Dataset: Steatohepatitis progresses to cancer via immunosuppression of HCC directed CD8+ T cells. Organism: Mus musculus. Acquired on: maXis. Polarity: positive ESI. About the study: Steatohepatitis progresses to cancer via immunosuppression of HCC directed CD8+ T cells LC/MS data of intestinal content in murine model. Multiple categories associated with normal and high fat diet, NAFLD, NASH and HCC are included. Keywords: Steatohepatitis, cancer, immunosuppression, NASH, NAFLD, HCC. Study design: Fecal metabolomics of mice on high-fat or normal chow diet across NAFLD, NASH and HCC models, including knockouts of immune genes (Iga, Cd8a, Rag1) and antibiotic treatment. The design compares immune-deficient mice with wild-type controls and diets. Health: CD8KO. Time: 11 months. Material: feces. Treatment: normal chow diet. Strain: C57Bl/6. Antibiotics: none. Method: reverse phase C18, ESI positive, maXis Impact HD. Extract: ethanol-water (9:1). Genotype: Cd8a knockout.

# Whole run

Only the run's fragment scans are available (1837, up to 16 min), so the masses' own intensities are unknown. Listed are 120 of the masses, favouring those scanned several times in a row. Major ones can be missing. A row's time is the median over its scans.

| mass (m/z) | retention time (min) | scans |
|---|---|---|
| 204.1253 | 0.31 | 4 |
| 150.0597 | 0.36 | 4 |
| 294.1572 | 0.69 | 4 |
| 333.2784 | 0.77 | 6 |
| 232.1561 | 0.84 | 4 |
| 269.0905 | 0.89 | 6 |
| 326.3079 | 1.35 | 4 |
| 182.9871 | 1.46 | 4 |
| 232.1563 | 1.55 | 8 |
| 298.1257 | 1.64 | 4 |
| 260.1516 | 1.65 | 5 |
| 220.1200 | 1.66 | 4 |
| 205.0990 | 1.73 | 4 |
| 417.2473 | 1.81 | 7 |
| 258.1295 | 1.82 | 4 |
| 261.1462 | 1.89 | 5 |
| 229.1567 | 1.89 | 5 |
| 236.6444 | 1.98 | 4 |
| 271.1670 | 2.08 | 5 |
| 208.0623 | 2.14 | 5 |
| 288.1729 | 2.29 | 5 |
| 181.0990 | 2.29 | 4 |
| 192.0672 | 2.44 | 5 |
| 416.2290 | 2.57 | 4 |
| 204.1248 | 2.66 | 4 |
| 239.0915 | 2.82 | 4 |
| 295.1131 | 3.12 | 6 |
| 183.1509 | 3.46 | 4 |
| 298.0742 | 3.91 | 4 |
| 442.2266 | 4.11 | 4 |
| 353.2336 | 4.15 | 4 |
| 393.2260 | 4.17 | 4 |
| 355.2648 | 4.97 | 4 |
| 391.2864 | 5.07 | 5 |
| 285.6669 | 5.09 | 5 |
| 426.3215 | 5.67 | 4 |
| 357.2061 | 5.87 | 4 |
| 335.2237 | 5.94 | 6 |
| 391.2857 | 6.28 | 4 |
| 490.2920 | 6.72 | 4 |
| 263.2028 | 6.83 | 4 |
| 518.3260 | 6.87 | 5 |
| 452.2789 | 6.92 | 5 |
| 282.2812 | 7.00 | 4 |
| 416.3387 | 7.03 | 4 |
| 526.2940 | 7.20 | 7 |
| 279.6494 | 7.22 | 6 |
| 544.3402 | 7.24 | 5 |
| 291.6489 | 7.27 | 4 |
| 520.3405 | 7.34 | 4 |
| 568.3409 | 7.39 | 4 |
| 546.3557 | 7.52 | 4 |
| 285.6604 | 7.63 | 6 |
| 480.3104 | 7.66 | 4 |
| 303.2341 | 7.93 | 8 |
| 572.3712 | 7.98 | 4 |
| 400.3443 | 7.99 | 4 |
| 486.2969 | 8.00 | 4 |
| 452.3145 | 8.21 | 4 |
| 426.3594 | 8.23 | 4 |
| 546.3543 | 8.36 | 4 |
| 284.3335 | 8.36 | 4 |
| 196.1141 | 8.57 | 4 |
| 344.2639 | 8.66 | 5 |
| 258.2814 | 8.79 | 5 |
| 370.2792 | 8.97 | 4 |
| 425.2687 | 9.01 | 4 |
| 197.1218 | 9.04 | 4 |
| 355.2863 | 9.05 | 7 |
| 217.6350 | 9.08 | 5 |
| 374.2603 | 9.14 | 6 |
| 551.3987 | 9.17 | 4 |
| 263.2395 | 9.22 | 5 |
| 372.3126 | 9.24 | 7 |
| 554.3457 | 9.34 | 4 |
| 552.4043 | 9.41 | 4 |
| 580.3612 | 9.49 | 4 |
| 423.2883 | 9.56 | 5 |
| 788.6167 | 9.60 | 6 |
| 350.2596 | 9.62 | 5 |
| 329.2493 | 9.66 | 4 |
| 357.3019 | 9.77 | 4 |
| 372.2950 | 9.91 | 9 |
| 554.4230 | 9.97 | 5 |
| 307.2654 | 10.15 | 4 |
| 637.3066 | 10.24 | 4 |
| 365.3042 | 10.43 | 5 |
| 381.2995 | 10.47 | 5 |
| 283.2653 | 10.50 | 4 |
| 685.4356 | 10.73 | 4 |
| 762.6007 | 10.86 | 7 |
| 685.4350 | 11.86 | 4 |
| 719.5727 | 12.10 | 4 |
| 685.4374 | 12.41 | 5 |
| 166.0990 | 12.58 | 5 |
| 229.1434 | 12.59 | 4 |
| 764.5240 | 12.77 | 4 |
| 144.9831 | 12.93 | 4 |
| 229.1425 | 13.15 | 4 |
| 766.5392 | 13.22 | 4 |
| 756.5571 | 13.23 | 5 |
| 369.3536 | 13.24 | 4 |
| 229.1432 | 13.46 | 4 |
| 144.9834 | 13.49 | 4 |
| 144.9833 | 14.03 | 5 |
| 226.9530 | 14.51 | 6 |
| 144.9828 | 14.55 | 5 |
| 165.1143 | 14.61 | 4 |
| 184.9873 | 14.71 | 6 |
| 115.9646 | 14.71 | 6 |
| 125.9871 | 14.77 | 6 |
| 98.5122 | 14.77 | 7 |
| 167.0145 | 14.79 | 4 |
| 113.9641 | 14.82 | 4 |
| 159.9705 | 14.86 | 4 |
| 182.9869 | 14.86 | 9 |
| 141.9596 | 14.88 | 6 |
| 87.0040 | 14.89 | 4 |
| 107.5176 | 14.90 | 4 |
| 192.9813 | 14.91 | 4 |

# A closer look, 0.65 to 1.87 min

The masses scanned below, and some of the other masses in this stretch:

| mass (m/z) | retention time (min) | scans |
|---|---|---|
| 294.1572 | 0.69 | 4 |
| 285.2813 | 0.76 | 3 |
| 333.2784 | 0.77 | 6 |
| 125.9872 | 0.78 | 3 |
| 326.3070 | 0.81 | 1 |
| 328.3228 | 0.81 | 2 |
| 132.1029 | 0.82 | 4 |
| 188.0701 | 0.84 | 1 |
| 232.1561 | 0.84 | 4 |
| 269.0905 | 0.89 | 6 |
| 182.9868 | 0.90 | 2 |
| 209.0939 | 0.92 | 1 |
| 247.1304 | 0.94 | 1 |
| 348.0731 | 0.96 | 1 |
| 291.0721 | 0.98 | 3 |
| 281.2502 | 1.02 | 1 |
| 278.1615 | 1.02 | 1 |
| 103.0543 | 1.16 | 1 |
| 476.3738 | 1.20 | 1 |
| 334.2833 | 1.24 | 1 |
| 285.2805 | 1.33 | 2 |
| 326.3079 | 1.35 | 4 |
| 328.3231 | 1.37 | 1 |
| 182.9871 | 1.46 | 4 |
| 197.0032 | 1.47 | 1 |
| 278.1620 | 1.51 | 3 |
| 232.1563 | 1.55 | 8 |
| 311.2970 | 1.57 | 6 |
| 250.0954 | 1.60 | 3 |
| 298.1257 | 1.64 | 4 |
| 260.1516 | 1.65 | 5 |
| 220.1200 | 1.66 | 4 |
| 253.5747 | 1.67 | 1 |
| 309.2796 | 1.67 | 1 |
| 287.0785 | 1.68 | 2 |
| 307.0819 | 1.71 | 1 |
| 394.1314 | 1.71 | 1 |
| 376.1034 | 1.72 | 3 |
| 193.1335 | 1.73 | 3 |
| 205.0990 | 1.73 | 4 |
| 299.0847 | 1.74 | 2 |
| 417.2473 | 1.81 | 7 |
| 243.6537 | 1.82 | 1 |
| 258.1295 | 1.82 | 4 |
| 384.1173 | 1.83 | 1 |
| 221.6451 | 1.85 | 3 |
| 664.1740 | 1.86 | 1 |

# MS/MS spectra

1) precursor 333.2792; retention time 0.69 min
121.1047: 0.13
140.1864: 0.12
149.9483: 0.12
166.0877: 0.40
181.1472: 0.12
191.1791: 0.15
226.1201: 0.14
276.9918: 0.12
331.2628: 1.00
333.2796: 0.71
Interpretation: Tentative composition C22H37O2+.

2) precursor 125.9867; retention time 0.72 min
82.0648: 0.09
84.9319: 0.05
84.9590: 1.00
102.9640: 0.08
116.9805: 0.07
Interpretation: Tentative composition C3H6Cl2N+. A better scan would help confirm this. Much of the strong signal is not assigned to this ion.

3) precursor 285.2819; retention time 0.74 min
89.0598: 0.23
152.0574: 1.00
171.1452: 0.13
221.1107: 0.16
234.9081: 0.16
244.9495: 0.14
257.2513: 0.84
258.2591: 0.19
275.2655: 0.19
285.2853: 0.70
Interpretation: Precursor loses C2H4 to 257.2513. Low-mass fragments fit 89.0598 C4H9O2+. Commonly read as 89.0598 (polyethylene glycol unit), though other structures fit.

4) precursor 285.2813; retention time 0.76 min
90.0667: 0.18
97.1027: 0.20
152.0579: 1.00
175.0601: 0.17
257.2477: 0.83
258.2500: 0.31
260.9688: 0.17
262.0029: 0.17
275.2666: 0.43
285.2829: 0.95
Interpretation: Tentative composition C18H37O2+. A better scan would help confirm this. Much of the strong signal is not assigned to this ion.

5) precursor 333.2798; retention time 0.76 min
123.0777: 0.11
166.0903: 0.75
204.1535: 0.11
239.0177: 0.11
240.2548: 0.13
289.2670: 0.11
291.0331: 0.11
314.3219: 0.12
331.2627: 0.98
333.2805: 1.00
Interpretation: Tentative composition C22H37O2+. A better scan would help confirm this.

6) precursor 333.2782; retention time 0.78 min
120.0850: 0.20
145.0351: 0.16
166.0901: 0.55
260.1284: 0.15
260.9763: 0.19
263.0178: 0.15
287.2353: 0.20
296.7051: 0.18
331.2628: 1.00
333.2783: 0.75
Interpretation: Tentative composition C22H37O2+. A better scan would help confirm this. Much of the strong signal is not assigned to this ion.

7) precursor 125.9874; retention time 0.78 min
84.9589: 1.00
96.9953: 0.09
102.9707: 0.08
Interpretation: Tentative composition C3H6Cl2N+. A better scan would help confirm this. Much of the strong signal is not assigned to this ion.

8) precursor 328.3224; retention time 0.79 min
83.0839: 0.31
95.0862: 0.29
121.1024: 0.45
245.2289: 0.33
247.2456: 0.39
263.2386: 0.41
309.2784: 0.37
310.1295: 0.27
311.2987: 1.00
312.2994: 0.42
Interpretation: Tentative composition C20H42NO2+. Estimated probability 0.84.
Fragment ions: 311.2987 C20H39O2+ (loss of NH3); 247.2456 C18H31+; 121.1024 C9H13+; 95.0862 C7H11+
Structure candidates for C20H38O2 [M+NH4]+, most likely first: oleyl acetate, CCCCCCCCC=CCCCCCCCCOC(C)=O 12%; Vaccenyl acetate, CCCCCCC=CCCCCCCCCCCOC(C)=O 7%; 13E-Octadecenyl acetate, CCCCC=CCCCCCCCCCCCCOC(C)=O 6%; [(Z)-octadec-14-enyl] acetate, CCCC=CCCCCCCCCCCCCCOC(C)=O 4%; other 71%

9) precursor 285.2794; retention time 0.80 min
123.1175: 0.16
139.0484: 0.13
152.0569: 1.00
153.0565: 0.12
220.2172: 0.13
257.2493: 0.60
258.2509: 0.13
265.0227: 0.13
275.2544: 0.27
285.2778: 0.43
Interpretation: Tentative composition C18H37O2+. A better scan would help confirm this. Much of the strong signal is not assigned to this ion.

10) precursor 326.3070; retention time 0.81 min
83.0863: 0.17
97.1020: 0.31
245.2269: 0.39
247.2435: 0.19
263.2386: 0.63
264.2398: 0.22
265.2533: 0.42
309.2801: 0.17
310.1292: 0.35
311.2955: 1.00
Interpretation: Ion formula C20H40NO2+; adduct and structure open. Estimated probability 0.95.
Fragment ions: 309.2801 C20H37O2+ (loss of NH3); 265.2533 C18H33O+ (loss of C2H7NO); 263.2386 C18H31O+; 247.2435 C18H31+; 245.2269 C18H29+; 97.1020 C7H13+; 83.0863 C6H11+

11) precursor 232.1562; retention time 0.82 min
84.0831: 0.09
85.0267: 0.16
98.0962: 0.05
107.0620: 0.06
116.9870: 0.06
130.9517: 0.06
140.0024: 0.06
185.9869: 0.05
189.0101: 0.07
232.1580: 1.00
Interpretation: Tentative composition C11H22NO4+. A better scan would help confirm this.

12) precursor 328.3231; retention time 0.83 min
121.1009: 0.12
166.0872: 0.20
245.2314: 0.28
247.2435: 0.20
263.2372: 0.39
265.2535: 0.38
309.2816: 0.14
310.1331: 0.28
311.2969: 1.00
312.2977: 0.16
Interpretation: Tentative composition C20H42NO2+. A better scan would help confirm this.

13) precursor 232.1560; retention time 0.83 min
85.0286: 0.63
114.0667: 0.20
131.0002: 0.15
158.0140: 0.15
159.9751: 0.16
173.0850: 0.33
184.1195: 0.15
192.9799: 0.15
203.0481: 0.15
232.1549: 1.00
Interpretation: Tentative composition C11H22NO4+.

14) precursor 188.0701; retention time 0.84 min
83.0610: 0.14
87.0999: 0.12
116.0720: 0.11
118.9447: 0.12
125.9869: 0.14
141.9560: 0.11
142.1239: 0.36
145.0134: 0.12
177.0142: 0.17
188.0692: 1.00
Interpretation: Ion formula C9H11NNaO2+; adduct and structure open. Another ion of the same compound would help confirm this.

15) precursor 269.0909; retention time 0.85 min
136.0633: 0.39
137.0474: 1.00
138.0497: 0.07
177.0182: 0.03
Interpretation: Likely Inosine, O=c1nc[nH]c2c1ncn2C1OC(CO)C(O)C1O (C10H12N4O5, [M+H]+). Estimated probability 0.88. Class: Purine nucleosides.
Fragment ions: 137.0474 C5H5N4O+ from *n1cnc2c(=O)nc[nH]c21
Structure candidates for C10H12N4O5 [M+H]+, most likely first: Inosine, O=c1nc[nH]c2c1ncn2C1OC(CO)C(O)C1O 88%; other 12%

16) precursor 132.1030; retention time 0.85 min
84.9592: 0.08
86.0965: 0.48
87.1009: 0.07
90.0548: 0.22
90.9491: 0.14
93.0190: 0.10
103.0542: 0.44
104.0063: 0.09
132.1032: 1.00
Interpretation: [M+H]+ of C6H13NO2; a weak lead is Leucine, CC(C)CC(N)C(=O)O or something close to it.

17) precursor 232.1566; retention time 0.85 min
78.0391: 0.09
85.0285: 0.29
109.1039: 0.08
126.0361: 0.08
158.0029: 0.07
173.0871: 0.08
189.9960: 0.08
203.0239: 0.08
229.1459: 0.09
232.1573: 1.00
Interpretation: Tentative composition C11H22NO4+. A better scan would help confirm this.

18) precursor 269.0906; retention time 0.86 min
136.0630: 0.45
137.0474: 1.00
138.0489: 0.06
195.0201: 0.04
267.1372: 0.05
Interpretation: Likely Inosine, O=c1nc[nH]c2c1ncn2C1OC(CO)C(O)C1O (C10H12N4O5, [M+H]+). Estimated probability 0.88. Class: Purine nucleosides.
Fragment ions: 137.0474 C5H5N4O+ from *n1cnc2c(=O)nc[nH]c21
Structure candidates for C10H12N4O5 [M+H]+, most likely first: Inosine, O=c1nc[nH]c2c1ncn2C1OC(CO)C(O)C1O 88%; other 12%

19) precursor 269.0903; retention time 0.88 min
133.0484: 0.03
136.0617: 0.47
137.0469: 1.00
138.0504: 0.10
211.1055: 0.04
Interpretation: Likely Inosine, O=c1nc[nH]c2c1ncn2C1OC(CO)C(O)C1O (C10H12N4O5, [M+H]+). Estimated probability 0.88. Class: Purine nucleosides.
Fragment ions: 137.0469 C5H5N4O+ from *n1cnc2c(=O)nc[nH]c21; 136.0617 C4H10NO4+
Structure candidates for C10H12N4O5 [M+H]+, most likely first: Inosine, O=c1nc[nH]c2c1ncn2C1OC(CO)C(O)C1O 88%; other 12%

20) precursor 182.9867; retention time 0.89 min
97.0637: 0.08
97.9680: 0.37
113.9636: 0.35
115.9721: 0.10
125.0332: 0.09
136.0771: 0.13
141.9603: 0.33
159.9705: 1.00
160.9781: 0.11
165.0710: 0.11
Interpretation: Reads as inorganic or metal-containing ion. Estimated probability 0.80.

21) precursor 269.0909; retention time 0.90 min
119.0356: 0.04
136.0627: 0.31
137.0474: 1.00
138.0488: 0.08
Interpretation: Likely Inosine, O=c1nc[nH]c2c1ncn2C1OC(CO)C(O)C1O (C10H12N4O5, [M+H]+). Estimated probability 0.89. Class: Purine nucleosides.
Fragment ions: 137.0474 C5H5N4O+ from *n1cnc2c(=O)nc[nH]c21; 136.0627 C4H10NO4+
Structure candidates for C10H12N4O5 [M+H]+, most likely first: Inosine, O=c1nc[nH]c2c1ncn2C1OC(CO)C(O)C1O 89%; other 11%

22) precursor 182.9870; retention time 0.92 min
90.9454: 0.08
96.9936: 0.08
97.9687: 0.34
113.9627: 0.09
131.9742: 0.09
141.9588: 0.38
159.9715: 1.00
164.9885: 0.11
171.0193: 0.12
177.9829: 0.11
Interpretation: Reads as inorganic or metal-containing ion. Estimated probability 0.80.

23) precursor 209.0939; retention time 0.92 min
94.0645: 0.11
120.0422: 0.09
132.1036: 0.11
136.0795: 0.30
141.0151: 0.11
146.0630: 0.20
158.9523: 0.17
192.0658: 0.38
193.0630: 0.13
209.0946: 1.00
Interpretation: Likely formula C10H12N2O3 ([M+H]+, ion C10H13N2O3+).

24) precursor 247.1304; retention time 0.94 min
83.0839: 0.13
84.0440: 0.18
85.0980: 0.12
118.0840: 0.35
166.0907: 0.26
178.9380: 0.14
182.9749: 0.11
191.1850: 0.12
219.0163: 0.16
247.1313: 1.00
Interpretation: Tentative composition C10H19N2O5+. A better scan would help confirm this.

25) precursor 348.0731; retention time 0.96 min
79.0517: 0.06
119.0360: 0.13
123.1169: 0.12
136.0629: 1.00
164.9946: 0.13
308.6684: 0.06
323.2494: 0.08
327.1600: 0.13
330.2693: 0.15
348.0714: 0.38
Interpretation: Tentative composition C10H15N5O7P+. Estimated probability 0.69.

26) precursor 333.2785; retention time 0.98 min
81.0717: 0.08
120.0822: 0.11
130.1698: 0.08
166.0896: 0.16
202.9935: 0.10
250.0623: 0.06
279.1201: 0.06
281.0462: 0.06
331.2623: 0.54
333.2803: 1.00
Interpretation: Low-mass fragments fit 81.0717 C6H9+. Tentative formulas, best first: C22H37O2+ 0.14.

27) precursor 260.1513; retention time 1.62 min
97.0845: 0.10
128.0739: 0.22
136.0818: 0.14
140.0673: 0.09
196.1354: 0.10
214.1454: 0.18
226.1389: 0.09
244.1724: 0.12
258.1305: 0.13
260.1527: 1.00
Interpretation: Tentative composition C12H22NO5+. A better scan would help confirm this.

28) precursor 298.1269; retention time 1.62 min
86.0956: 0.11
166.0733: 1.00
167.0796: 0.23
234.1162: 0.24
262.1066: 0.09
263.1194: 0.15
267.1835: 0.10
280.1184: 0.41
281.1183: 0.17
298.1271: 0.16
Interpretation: Ion formula C14H20NO6+; adduct and structure open. A better scan would help confirm this. Estimated probability 0.92.
Fragment ions: 298.1271 precursor; 280.1184 C14H18NO5+ (loss of H2O); 262.1066 C14H16NO4+ (loss of 2 H2O); 234.1162 C13H16NO3+ (loss of CH2O2 + H2O); 166.0733 C5H12NO5+; 86.0956 C5H12N+

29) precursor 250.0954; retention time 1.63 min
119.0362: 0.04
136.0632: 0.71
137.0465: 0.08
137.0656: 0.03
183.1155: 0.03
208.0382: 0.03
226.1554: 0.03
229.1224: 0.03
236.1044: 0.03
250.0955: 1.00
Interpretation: Tentative composition C10H12N5O3+. Another ion of the same compound would help confirm this. Estimated probability 0.57.
Fragment ions: 250.0955 precursor; 137.0465 C5H5N4O+; 136.0632 C5H6N5+; 119.0362 C5H3N4+

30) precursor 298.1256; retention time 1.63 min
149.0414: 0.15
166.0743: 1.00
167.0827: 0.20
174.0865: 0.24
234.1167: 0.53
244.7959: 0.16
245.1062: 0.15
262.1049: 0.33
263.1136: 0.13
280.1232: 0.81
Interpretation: Precursor loses 2 H2O to 262.1049.

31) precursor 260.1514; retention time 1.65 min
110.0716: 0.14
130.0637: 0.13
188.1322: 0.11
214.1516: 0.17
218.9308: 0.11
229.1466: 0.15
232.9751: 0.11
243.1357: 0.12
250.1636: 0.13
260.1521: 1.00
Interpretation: Tentative composition C12H22NO5+. A better scan would help confirm this.

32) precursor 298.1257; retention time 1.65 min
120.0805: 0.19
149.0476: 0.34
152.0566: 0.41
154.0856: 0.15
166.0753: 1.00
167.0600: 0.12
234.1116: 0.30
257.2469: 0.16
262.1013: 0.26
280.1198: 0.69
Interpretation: Likely formula C14H19NO6 ([M+H]+, ion C14H20NO6+). Estimated probability 0.87. Class: Carboxylic acids and derivatives. A better scan would help confirm this.
Fragment ions: 280.1198 C14H18NO5+ (loss of H2O); 154.0856 C8H12NO2+; 152.0566 C4H10NO5+; 120.0805 C8H10N+
Structure candidates for C14H19NO6 [M+H]+, most likely first: O=C(O)C(Cc1ccccc1)NCC(=O)C(O)C(O)CO 11%; other 89%

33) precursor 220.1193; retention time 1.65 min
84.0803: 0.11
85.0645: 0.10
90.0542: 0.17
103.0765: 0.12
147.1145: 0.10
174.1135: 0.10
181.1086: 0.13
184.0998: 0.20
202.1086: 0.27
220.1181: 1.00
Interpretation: Tentative composition C9H18NO5+. Estimated probability 0.89.
Fragment ions: 220.1181 precursor; 202.1086 C9H16NO4+ (loss of H2O); 184.0998 C9H14NO3+ (loss of 2 H2O); 181.1086 C7H17O5+ (loss of C2HN); 174.1135 C8H16NO3+ (loss of CH2O2); 103.0765 C5H11O2+; 90.0542 C3H8NO2+; 85.0645 C5H9O+; 84.0803 C5H10N+
Structure candidates for C9H17NO5 [M+H]+, most likely first: pantothenic acid, CC(C)(CO)C(O)C(=O)NCCC(=O)O 26%; Hyacinthacine c4, CC1C(O)C(O)C2C(O)C(O)C(CO)N12 12%; Hyacinthacine c2, OCC1CC(O)C2C(O)C(O)C(CO)N12 4%; other 58%

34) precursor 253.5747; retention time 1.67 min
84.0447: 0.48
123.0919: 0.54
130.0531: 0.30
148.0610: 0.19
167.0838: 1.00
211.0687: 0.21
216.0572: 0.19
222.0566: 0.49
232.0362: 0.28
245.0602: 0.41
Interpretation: Unknown.

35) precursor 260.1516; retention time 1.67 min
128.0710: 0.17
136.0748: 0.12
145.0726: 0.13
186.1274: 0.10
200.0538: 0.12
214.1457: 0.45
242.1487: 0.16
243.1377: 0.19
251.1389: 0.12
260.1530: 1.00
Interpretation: Tentative composition C12H22NO5+. A better scan would help confirm this.

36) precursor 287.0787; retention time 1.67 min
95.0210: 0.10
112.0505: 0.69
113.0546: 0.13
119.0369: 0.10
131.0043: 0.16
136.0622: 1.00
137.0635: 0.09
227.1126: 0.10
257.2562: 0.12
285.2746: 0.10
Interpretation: Tentative composition C11H12N4NaO4+. Another ion of the same compound would help confirm this.

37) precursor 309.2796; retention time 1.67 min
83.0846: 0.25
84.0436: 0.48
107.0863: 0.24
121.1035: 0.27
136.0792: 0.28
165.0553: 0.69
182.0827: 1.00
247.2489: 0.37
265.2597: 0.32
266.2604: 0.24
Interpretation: Tentative composition C20H37O2+. Much of the strong signal is not assigned to this ion.

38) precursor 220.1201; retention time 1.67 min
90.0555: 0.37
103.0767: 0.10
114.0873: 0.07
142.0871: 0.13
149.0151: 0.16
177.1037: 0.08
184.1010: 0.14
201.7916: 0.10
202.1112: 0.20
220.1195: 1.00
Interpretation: [M+H]+ of C9H17NO5; best candidate, uncertain: pantothenic acid, CC(C)(CO)C(O)C(=O)NCCC(=O)O.

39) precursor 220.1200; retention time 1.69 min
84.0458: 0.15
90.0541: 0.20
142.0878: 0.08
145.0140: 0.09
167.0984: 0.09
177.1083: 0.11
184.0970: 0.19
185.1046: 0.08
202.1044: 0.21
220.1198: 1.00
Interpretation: Ion formula C9H18NO5+; adduct and structure open. A better scan would help confirm this.

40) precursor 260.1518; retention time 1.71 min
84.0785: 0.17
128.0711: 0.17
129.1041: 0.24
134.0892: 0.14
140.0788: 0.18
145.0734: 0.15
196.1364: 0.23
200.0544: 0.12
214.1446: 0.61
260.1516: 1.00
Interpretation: Tentative composition C12H22NO5+. A better scan would help confirm this.

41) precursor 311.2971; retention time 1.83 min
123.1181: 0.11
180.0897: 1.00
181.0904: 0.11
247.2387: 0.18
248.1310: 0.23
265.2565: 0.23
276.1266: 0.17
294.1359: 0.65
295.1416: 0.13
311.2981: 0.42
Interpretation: Tentative composition C20H39O2+. Much of the strong signal is not assigned to this ion.

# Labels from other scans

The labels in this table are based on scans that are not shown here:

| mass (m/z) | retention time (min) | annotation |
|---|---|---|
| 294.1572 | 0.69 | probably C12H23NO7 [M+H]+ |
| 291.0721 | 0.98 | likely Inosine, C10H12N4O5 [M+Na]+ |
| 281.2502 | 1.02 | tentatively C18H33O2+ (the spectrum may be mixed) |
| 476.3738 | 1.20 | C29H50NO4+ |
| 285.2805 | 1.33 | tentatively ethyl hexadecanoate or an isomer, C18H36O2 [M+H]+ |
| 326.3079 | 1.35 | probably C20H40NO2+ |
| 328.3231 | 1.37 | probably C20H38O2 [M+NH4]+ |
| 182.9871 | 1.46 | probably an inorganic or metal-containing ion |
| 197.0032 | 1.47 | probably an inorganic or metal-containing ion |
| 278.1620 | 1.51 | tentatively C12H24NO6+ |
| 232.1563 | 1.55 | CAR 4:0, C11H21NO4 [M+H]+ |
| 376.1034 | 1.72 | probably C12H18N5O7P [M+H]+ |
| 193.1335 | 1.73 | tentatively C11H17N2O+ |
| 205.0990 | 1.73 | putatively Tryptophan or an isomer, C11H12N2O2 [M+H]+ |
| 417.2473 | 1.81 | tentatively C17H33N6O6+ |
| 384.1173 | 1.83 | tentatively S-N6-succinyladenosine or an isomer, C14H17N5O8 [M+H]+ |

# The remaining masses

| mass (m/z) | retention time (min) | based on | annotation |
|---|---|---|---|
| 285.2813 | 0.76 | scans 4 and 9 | tentatively C18H37O2+ (the spectrum may be mixed) |
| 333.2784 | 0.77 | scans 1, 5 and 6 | tentatively C22H37O2+ |
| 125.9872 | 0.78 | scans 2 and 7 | tentatively C3H6Cl2N+ (the spectrum may be mixed) |
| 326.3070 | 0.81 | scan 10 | C20H40NO2+ |
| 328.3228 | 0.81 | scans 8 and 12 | tentatively C20H42NO2+ |
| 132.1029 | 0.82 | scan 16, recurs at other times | tentatively Leucine or an isomer, C6H13NO2 [M+H]+ (perhaps background, or a peak's tail) |
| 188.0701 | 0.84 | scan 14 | probably C9H11NNaO2+ |
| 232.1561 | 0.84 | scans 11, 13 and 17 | tentatively C11H22NO4+ |
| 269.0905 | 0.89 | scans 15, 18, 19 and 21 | likely Inosine, C10H12N4O5 [M+H]+ |
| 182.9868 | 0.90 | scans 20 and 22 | probably an inorganic or metal-containing ion |
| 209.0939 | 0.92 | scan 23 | probably C10H12N2O3 [M+H]+ |
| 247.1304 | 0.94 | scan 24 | tentatively C10H19N2O5+ |
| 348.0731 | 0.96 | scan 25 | tentatively C10H15N5O7P+ |
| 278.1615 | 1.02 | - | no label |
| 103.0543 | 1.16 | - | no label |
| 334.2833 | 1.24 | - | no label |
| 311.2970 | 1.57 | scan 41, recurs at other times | tentatively C20H39O2+ (the spectrum may be mixed) (perhaps background, or a peak's tail) |
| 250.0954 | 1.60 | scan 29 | tentatively C10H12N5O3+ |
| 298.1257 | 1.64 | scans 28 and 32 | probably C14H19NO6 [M+H]+ |
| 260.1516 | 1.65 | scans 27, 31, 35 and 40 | tentatively C12H22NO5+ |
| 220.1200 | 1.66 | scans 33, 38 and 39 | tentatively pantothenic acid, C9H17NO5 [M+H]+ |
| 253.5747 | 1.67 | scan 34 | no label |
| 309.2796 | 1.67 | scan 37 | tentatively C20H37O2+ (the spectrum may be mixed) |
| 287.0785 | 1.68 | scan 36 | tentatively C11H12N4NaO4+ |
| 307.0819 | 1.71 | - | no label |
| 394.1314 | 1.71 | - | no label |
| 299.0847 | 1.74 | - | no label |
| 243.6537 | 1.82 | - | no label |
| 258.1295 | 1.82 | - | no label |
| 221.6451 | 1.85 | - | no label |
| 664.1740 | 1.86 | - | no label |